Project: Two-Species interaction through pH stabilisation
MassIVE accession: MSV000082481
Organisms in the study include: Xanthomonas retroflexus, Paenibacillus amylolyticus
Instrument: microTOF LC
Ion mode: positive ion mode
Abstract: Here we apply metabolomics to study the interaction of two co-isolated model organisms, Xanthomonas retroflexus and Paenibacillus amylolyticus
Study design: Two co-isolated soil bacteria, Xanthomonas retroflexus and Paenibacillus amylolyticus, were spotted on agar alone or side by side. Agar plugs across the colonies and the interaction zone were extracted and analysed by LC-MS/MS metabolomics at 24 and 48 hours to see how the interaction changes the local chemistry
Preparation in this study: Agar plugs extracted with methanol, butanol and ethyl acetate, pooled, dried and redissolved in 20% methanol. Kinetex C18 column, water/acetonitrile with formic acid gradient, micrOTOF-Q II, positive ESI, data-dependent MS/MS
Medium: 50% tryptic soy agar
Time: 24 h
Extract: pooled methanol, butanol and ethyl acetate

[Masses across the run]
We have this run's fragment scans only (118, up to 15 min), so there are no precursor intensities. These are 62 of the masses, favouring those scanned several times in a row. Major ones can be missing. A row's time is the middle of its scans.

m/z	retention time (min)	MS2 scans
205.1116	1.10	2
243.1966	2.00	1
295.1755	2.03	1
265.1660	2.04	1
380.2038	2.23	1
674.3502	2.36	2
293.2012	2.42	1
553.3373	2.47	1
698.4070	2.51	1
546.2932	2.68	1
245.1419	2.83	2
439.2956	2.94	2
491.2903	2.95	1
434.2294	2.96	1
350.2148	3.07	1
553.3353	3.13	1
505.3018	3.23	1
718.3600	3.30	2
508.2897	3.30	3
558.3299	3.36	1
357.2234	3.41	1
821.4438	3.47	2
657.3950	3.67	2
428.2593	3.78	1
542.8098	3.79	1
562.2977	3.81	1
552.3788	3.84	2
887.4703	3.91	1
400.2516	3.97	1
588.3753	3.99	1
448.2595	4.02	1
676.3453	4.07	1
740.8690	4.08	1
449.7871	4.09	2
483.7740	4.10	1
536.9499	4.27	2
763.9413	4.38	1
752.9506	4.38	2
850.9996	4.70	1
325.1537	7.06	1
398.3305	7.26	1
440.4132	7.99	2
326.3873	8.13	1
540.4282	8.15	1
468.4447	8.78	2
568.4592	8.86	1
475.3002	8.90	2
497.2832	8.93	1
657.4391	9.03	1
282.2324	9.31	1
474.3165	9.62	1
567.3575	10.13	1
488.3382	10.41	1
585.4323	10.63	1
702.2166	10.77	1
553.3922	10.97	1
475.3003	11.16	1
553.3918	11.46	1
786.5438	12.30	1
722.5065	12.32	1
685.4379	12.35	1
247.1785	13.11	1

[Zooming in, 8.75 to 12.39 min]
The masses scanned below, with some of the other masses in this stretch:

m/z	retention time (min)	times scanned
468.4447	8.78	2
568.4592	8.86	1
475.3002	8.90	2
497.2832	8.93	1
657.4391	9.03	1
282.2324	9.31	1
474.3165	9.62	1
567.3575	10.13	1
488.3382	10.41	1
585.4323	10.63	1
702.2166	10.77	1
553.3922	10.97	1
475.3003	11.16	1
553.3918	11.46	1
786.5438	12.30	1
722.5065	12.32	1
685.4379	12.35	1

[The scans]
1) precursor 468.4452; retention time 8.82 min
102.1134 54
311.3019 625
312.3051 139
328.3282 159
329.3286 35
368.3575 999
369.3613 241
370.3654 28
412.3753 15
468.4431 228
Tentative composition C29H58NO3+. A better scan would help confirm this.

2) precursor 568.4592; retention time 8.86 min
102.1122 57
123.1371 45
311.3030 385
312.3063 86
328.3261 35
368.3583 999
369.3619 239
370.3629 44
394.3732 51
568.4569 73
Ion C33H62NO6+, likely [M+H]+ of C33H61NO6; structure open. A better scan would help confirm this.
Assigned peaks: 368.3583 = C23H46NO2+; 394.3732 = C25H48NO2+; 568.4569 = C33H62NO6+ (precursor)
Possible structures for C33H61NO6 [M+H]+ (probability): CCCCCCCCCCCCCCCCCC(=O)OCCN1C(C)(C)CC(OC(=O)CCC(=O)O)CC1(C)C (in silico) (0.15); something else (0.85)

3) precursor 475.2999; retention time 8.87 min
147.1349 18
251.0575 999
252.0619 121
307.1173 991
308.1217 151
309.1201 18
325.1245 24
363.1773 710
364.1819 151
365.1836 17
The ion is C28H44O4P+. A better scan would help confirm this. Some main peaks are unassigned, so the spectrum may be mixed.

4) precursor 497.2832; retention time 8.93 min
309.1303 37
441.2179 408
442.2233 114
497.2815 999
[M+Na]+ of C28H43O4P; best candidate, uncertain: bis(2,4-ditert-butylphenyl) hydrogen phosphate, CC(C)(C)c1ccc(OP(=O)(O)Oc2ccc(C(C)(C)C)cc2C(C)(C)C)c(C(C)(C)C)c1. Likely class: Organic phosphoric acids and derivatives. Another ion of the same compound would help confirm this.
Assigned peaks: 309.1303 = C16H22O4P+; 441.2179 = C24H35NaO4P+ loss of C4H8; 497.2815 = C28H43NaO4P+ (precursor)

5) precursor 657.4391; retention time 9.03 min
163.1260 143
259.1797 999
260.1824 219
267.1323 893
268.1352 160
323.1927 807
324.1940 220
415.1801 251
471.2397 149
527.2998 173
Tentative composition C39H61O8+. A better scan would help confirm this. Some main peaks are unassigned, so the spectrum may be mixed.

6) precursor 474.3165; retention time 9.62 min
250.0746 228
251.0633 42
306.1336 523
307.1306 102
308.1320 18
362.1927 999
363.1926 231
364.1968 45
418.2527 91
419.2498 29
Tentative composition C28H45NO3P+. A better scan would help confirm this.
Assigned peaks: 362.1927 = C20H29NO3P+; 418.2527 = C24H37NO3P+ loss of C4H8
Possible structures for C28H44NO3P [M+H]+ (probability): CC(C)(C)c1ccc(OP(N)(=O)Oc2ccc(C(C)(C)C)cc2C(C)(C)C)c(C(C)(C)C)c1 (in silico) (0.11); something else (0.89)

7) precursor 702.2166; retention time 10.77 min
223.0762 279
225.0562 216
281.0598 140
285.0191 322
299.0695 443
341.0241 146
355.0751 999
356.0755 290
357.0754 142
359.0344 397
Likely siloxane background ion. A better scan would help confirm this.

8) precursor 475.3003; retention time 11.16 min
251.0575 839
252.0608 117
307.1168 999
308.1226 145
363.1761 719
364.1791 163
The ion is C28H44O4P+. A better scan would help confirm this. Some main peaks are unassigned, so the spectrum may be mixed.

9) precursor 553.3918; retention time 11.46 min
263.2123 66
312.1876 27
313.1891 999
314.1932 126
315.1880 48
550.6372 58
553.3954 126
Tentative composition C30H58NaO5S+. A better scan would help confirm this. Some main peaks are unassigned, so the spectrum may be mixed.

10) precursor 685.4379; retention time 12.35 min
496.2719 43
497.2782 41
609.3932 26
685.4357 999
Likely Tris(2,4-di-tert-butylphenyl)phosphate, CC(C)(C)c1ccc(OP(=O)(Oc2ccc(C(C)(C)C)cc2C(C)(C)C)Oc2ccc(C(C)(C)C)cc2C(C)(C)C)c(C(C)(C)C)c1 (C42H63O4P, [M+Na]+). Likely class: Organic phosphoric acids and derivatives. Another ion of the same compound would help confirm this.
Assigned peaks: 497.2782 = C28H43NaO4P+; 685.4357 = C42H63NaO4P+ (precursor)

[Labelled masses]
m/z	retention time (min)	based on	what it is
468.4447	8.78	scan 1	tentatively C29H58NO3+
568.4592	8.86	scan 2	probably C33H61NO6 [M+H]+
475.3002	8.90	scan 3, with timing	probably [M+H]+ of the molecule that gives 497.2832 (C28H43O4P), usually a lab contaminant
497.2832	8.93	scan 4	tentatively bis(2,4-ditert-butylphenyl) hydrogen phosphate, C28H43O4P [M+Na]+, usually a lab contaminant
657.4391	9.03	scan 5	tentatively C39H61O8+ (the spectrum may be mixed)
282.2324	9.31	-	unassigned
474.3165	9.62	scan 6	tentatively C28H45NO3P+
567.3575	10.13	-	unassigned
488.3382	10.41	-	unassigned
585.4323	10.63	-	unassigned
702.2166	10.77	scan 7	probably a siloxane background ion
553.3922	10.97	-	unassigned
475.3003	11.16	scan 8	probably C28H44O4P+ (the spectrum may be mixed)
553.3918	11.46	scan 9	tentatively C30H58NaO5S+ (the spectrum may be mixed)
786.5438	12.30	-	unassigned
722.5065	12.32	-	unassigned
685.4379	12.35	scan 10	likely Tris(2,4-di-tert-butylphenyl)phosphate, C42H63O4P [M+Na]+, usually a lab contaminant

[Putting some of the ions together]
- At 8.93 min, 2 masses probably come from one molecule, tentatively bis(2,4-ditert-butylphenyl) hydrogen phosphate (C28H43O4P), usually a lab contaminant: 497.2832 [M+Na]+ and 475.3002 [M+H]+.